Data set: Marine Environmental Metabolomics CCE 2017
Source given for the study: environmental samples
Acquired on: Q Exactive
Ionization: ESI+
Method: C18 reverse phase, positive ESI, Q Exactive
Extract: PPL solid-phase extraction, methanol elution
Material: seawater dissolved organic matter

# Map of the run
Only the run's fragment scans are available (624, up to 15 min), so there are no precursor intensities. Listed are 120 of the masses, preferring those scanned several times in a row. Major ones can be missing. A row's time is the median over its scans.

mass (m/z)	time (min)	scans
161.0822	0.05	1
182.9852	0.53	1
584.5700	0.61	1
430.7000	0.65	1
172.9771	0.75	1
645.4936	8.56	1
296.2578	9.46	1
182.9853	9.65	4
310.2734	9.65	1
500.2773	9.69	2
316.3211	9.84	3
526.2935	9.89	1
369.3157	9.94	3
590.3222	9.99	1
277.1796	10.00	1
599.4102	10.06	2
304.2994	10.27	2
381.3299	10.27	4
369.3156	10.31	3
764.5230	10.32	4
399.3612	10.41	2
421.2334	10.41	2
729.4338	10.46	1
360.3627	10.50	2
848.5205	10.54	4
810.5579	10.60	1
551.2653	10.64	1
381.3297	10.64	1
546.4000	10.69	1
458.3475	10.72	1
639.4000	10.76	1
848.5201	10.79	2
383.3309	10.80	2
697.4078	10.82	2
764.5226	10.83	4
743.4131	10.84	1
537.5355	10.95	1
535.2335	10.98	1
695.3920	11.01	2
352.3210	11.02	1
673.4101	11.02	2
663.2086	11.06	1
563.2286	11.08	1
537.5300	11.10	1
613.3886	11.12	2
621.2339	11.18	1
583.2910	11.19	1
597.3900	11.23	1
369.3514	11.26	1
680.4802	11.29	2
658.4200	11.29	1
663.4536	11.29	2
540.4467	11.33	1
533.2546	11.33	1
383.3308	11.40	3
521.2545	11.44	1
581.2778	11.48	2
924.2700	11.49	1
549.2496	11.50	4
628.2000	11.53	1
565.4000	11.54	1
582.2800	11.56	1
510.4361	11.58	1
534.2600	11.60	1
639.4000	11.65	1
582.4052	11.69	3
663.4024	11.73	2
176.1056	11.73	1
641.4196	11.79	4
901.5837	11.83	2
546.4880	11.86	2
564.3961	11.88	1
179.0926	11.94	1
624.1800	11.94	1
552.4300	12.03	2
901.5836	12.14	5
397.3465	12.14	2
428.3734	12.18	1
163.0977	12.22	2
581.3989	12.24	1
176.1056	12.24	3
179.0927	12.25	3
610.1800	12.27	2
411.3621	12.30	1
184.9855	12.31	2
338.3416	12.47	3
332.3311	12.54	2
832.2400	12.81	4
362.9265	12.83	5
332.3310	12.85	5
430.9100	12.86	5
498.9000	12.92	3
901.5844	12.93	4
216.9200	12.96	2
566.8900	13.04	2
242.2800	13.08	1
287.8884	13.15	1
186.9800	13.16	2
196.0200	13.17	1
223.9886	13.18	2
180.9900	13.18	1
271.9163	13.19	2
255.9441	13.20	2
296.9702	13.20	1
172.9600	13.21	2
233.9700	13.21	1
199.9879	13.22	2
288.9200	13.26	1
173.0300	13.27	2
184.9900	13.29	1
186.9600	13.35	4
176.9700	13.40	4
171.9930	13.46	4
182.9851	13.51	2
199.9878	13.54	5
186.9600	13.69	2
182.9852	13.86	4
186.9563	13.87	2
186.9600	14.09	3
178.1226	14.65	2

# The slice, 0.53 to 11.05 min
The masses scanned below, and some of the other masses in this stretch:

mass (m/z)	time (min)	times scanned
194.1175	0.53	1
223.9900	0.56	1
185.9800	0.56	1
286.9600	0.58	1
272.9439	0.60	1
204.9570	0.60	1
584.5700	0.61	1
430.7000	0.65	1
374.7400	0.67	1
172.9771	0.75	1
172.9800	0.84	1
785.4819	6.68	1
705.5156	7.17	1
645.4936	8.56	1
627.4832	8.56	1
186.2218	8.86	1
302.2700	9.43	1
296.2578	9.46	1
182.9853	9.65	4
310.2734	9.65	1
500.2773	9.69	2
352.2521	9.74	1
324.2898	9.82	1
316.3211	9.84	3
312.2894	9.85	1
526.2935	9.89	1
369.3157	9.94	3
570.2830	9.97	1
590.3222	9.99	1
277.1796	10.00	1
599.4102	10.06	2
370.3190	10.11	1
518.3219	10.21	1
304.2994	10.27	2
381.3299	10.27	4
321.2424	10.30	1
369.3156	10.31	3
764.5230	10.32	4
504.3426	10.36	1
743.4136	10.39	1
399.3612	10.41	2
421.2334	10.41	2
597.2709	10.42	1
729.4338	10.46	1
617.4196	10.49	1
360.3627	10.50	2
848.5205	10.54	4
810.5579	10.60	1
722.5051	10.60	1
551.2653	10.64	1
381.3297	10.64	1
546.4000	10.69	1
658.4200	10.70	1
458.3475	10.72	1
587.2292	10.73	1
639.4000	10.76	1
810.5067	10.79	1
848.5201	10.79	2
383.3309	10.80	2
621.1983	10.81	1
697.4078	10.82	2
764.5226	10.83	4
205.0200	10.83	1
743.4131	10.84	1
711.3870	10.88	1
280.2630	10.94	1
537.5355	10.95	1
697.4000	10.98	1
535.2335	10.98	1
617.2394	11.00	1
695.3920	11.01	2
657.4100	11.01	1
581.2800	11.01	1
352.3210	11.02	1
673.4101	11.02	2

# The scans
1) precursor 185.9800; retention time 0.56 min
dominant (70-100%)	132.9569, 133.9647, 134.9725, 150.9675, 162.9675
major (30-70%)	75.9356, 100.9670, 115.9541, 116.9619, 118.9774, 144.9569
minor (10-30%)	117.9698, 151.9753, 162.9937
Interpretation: Likely inorganic or metal-containing ion. Confidence 0.80.

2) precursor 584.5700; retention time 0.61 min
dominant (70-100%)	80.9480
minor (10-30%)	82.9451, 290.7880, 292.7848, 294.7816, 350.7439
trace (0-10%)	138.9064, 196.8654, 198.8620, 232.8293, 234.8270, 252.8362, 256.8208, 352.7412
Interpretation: Likely inorganic or metal-containing ion. Confidence 0.80.

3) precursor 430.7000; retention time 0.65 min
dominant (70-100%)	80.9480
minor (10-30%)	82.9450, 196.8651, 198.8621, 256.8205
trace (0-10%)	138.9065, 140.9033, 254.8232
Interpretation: Likely inorganic or metal-containing ion. Confidence 0.80.

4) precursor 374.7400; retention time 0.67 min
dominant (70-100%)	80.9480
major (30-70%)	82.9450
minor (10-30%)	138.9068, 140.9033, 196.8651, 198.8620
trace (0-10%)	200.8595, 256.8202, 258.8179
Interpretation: Likely inorganic or metal-containing ion. Confidence 0.80.

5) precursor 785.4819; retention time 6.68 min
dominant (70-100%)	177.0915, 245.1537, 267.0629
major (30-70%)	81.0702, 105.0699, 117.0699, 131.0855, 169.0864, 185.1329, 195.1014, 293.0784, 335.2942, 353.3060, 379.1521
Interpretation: Low-mass fragments fit 169.0864 C9H13O3+, 131.0855 C10H11+, 117.0699 C9H9+, 105.0699 C8H9+, 81.0702 C6H9+.

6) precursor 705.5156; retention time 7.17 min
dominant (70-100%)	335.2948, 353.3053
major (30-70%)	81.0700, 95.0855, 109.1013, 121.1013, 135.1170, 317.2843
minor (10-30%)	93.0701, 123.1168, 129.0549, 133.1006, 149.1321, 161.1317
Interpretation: Low-mass fragments fit 135.1170 C10H15+, 121.1013 C9H13+, 109.1013 C8H13+, 95.0855 C7H11+, 81.0700 C6H9+. Ranked ion formulas (unconfirmed): C38H73O11+, score 0.81. If right, neutral C38H72O11, [M+H]+.

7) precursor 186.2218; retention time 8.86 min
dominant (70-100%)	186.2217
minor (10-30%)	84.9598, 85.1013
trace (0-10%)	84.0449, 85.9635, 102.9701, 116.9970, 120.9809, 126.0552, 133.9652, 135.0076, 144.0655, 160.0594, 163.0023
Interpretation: Composition C12H28N+; not identified further.

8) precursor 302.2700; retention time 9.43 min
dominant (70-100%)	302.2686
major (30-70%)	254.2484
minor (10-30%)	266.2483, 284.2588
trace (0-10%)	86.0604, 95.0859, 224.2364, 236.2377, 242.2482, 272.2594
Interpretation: Neutral losses: H2O to 284.2588, CH2O to 272.2594, 2 H2O to 266.2483, C2H4O2 to 242.2482. Tentative composition C17H36NO3+. Confidence 0.75.

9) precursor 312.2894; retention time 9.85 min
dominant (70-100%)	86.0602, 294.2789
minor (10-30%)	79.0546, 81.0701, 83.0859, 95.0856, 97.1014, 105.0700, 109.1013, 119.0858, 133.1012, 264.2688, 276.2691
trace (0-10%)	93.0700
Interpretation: Neutral losses: H2O to 294.2789, 2 H2O to 276.2691. A weak lead: SPB 19:2;O2, C19H37NO2, [M+H]+. Confidence 0.86.

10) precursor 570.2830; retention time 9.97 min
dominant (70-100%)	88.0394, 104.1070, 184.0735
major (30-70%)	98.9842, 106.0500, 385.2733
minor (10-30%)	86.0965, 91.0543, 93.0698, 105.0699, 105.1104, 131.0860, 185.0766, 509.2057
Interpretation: A weak lead: LPS 22:6, C28H44NO9P, [M+H]+. Confidence 0.61.

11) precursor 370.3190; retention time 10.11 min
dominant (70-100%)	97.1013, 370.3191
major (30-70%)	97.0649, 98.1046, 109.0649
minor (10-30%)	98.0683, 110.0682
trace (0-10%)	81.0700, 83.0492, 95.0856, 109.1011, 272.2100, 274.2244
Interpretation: Likely formula C26H40O ([M+H]+, ion C26H41O+). The selected precursor is its M+1 isotope peak. Confidence 0.73.

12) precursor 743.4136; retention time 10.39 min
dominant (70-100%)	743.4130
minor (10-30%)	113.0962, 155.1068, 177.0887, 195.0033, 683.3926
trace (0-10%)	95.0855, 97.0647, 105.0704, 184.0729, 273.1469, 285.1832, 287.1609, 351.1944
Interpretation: Neutral losses: C2H4O2 to 683.3926. Low-mass fragments fit 155.1068 C9H15O2+, 113.0962 C7H13O+, 105.0704 C8H9+, 97.0647 C6H9O+, 95.0855 C7H11+. Ranked ion formulas (unconfirmed): C43H60NaO9+, score 0.13.

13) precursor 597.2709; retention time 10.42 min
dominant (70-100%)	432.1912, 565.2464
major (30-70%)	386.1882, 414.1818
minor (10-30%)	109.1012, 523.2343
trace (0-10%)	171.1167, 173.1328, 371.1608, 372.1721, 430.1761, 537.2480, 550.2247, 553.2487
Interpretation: Neutral losses: CH4O to 565.2464. Low-mass fragments fit 173.1328 C13H17+, 171.1167 C13H15+, 109.1012 C8H13+.

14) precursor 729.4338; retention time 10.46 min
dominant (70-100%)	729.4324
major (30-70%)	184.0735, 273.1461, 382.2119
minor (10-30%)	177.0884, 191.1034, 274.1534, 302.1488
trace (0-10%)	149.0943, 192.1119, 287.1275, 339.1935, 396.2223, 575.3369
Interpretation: Unassigned.

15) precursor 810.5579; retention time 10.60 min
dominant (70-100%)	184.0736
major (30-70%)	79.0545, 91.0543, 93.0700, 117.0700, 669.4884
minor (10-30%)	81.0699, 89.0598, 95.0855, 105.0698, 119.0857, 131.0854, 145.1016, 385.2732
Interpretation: Low-mass fragments fit 117.0700 C9H9+, 105.0698 C8H9+, 93.0700 C7H9+, 91.0543 C7H7+, 79.0545 C6H7+. Commonly read as 91.0543 (benzyl or tropylium), though other structures fit.

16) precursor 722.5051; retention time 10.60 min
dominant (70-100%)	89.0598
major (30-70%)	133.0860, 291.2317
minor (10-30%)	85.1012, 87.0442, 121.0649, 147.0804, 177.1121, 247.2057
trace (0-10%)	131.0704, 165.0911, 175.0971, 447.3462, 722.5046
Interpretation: [M+NH4]+ of C37H68O12; a weak lead is CCCCCCCCCc1ccc(OCCOCCOCCOCCOCCOCCOCCOCCOCCOCCOCCO)cc1 or something close to it. Confidence 0.52.
Ranked candidates for C37H68O12 [M+NH4]+:
  0.34 CCCCCCCCCc1ccc(OCCOCCOCCOCCOCCOCCOCCOCCOCCOCCOCCO)cc1
  0.09 CCCCCCC(C)(C)c1ccc(OCCOCCOCCOCCOCCOCCOCCOCCOCCOCCOCCO)cc1
  0.04 CCC(C)CCC(CC)c1ccc(OCCOCCOCCOCCOCCOCCOCCOCCOCCOCCOCCO)cc1
  0.53 none of these

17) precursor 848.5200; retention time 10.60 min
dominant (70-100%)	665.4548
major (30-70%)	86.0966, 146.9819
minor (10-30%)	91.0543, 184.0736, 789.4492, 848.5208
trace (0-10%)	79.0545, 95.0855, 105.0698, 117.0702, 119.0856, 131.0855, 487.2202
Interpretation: Neutral losses: C3H9N to 789.4492. Likely formula C48H76NO8P ([M+Na]+, ion C48H76NNaO8P+). Confidence 0.95.

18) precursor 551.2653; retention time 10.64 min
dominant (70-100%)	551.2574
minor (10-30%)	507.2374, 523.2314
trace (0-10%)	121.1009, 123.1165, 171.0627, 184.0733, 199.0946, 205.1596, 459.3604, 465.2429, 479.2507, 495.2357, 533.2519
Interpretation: Low-mass fragments fit 123.1165 C9H15+, 121.1009 C9H13+.

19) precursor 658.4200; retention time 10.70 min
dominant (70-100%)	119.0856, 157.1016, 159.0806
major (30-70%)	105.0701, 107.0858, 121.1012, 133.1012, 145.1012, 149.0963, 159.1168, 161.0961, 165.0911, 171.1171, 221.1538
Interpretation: Low-mass fragments fit 171.1171 C13H15+, 157.1016 C12H13+, 149.0963 C10H13O+, 145.1012 C11H13+, 119.0856 C9H11+.

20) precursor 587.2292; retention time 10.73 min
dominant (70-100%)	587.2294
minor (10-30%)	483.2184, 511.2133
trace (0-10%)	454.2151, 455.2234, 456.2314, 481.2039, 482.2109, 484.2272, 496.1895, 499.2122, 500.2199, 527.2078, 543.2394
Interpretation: Neutral losses: CO2 to 543.2394, C2H4O2 to 527.2078. Likely formula C35H30N4O5 ([M+H]+, ion C35H31N4O5+). Confidence 0.74.

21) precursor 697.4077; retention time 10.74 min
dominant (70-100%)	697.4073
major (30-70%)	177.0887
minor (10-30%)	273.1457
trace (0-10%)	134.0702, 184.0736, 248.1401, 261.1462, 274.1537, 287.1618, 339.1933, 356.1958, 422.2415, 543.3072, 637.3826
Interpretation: Ranked ion formulas (unconfirmed): C42H58NaO7+, score 0.15.

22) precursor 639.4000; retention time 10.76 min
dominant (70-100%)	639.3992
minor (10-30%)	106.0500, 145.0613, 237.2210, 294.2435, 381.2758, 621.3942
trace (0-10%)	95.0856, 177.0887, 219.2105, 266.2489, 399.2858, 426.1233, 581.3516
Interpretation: Tentative composition C40H56NaO5+. Another ion of the same compound would help confirm this.

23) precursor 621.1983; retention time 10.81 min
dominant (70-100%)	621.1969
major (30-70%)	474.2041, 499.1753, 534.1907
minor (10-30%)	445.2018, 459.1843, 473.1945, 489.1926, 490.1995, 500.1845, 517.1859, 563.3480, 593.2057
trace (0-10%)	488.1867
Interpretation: Neutral losses: CO to 593.2057. Ranked ion formulas (unconfirmed): C28H38NaO12S+, score 0.20.

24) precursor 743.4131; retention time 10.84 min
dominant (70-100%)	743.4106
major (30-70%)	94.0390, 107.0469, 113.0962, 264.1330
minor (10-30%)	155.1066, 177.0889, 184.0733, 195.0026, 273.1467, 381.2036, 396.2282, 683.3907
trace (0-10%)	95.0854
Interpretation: Neutral losses: C2H4O2 to 683.3907. Low-mass fragments fit 155.1066 C9H15O2+, 113.0962 C7H13O+, 95.0854 C7H11+. Ranked ion formulas (unconfirmed): C43H60NaO9+, score 0.21.

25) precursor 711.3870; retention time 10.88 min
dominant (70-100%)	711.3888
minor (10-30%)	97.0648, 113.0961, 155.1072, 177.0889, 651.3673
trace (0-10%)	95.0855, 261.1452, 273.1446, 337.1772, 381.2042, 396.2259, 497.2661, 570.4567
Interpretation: Neutral losses: C2H4O2 to 651.3673. Low-mass fragments fit 155.1072 C9H15O2+, 113.0961 C7H13O+, 97.0648 C6H9O+, 95.0855 C7H11+.

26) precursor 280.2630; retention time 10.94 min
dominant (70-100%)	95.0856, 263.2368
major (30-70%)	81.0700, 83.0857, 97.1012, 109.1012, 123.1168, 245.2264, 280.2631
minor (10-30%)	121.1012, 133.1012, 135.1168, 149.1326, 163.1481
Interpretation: Neutral losses: NH3 to 263.2368, H2O + NH3 to 245.2264. A weak lead: FA 18:2 amide, C18H33NO, [M+H]+. Confidence 0.64.

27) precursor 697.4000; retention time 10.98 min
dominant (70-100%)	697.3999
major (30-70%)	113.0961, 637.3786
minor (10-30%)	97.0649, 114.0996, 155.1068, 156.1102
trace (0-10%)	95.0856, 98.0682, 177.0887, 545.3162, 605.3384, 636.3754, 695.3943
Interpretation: Neutral losses: C2H4O2 to 637.3786. Low-mass fragments fit 155.1068 C9H15O2+, 113.0961 C7H13O+, 97.0649 C6H9O+, 95.0856 C7H11+.

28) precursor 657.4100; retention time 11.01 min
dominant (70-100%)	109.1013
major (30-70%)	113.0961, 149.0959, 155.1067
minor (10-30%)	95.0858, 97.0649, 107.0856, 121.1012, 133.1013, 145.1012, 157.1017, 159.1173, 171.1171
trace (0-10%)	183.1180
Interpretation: Low-mass fragments fit 155.1067 C9H15O2+, 113.0961 C7H13O+, 109.1013 C8H13+, 107.0856 C8H11+, 95.0858 C7H11+. Ranked ion formulas (unconfirmed): C37H57N2O8+, score 0.18.

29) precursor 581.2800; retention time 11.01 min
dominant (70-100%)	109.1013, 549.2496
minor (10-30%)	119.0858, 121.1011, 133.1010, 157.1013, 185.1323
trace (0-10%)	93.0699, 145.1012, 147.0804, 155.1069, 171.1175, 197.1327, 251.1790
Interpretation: Low-mass fragments fit 157.1013 C12H13+, 133.1010 C10H13+, 121.1011 C9H13+, 119.0858 C9H11+, 109.1013 C8H13+.

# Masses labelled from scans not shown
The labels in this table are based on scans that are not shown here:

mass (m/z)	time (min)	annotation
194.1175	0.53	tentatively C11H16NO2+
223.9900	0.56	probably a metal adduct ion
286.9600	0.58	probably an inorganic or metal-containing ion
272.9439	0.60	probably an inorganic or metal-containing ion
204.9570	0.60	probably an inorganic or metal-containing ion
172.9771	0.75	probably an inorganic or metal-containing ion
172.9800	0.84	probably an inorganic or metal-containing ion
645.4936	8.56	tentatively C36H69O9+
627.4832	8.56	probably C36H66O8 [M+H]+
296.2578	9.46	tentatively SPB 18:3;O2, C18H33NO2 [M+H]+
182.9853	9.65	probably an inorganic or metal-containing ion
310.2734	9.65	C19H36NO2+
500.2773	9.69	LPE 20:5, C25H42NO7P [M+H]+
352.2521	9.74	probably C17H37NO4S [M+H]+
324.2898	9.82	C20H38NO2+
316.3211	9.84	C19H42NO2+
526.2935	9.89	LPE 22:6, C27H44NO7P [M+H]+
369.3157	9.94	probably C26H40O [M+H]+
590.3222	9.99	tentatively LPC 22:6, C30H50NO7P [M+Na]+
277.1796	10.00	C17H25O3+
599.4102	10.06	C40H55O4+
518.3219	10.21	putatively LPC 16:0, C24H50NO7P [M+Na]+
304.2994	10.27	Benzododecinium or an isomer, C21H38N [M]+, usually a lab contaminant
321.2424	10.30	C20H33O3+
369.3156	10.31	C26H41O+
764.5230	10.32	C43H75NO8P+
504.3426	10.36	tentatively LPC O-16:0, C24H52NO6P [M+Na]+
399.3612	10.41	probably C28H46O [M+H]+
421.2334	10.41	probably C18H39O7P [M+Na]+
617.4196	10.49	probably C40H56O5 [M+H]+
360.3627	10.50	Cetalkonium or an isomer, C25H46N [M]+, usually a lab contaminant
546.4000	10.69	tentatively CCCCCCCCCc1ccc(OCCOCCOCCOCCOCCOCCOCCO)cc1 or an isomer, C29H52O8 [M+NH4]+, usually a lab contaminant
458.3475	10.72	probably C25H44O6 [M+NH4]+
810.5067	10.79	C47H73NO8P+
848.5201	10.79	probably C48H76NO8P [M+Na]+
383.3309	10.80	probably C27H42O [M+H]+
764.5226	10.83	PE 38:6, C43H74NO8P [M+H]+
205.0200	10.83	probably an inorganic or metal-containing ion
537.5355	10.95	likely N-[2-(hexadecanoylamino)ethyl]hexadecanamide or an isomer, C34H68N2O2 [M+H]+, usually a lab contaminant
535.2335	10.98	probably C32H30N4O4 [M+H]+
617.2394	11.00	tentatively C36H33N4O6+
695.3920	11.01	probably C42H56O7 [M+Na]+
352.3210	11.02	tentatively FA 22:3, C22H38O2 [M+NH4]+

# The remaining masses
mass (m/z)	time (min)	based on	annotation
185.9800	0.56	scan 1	probably an inorganic or metal-containing ion
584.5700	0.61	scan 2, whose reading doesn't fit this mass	unknown
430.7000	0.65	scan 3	probably an inorganic or metal-containing ion
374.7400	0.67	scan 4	probably an inorganic or metal-containing ion
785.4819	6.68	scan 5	unknown
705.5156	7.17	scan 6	unknown
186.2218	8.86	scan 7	probably C12H28N+
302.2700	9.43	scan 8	tentatively C17H36NO3+
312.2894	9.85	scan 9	tentatively SPB 19:2;O2, C19H37NO2 [M+H]+
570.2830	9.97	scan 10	tentatively LPS 22:6, C28H44NO9P [M+H]+
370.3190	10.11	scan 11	perhaps an isotope peak of C26H41O+
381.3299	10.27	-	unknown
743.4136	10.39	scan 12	unknown
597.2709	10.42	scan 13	unknown
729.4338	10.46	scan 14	unknown
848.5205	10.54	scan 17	probably C48H76NO8P [M+Na]+
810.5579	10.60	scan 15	unknown
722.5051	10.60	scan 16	tentatively CCCCCCCCCc1ccc(OCCOCCOCCOCCOCCOCCOCCOCCOCCOCCOCCO)cc1 or an isomer, C37H68O12 [M+NH4]+, usually a lab contaminant
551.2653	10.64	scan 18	unknown
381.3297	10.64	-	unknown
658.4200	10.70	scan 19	unknown
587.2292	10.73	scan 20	probably C35H30N4O5 [M+H]+
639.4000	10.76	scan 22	tentatively C40H56NaO5+
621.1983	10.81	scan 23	unknown
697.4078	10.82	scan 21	unknown
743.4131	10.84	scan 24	unknown
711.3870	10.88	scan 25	unknown
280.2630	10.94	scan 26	tentatively FA 18:2 amide, C18H33NO [M+H]+
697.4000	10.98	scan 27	unknown
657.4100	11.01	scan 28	unknown
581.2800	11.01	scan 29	unknown
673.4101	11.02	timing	probably [M+H]+ of the molecule that gives 695.3920 (C42H56O7)

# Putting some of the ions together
- At 11.01 min, 2 masses probably come from one molecule, C42H56O7: 695.3920 [M+Na]+ and 673.4101 [M+H]+.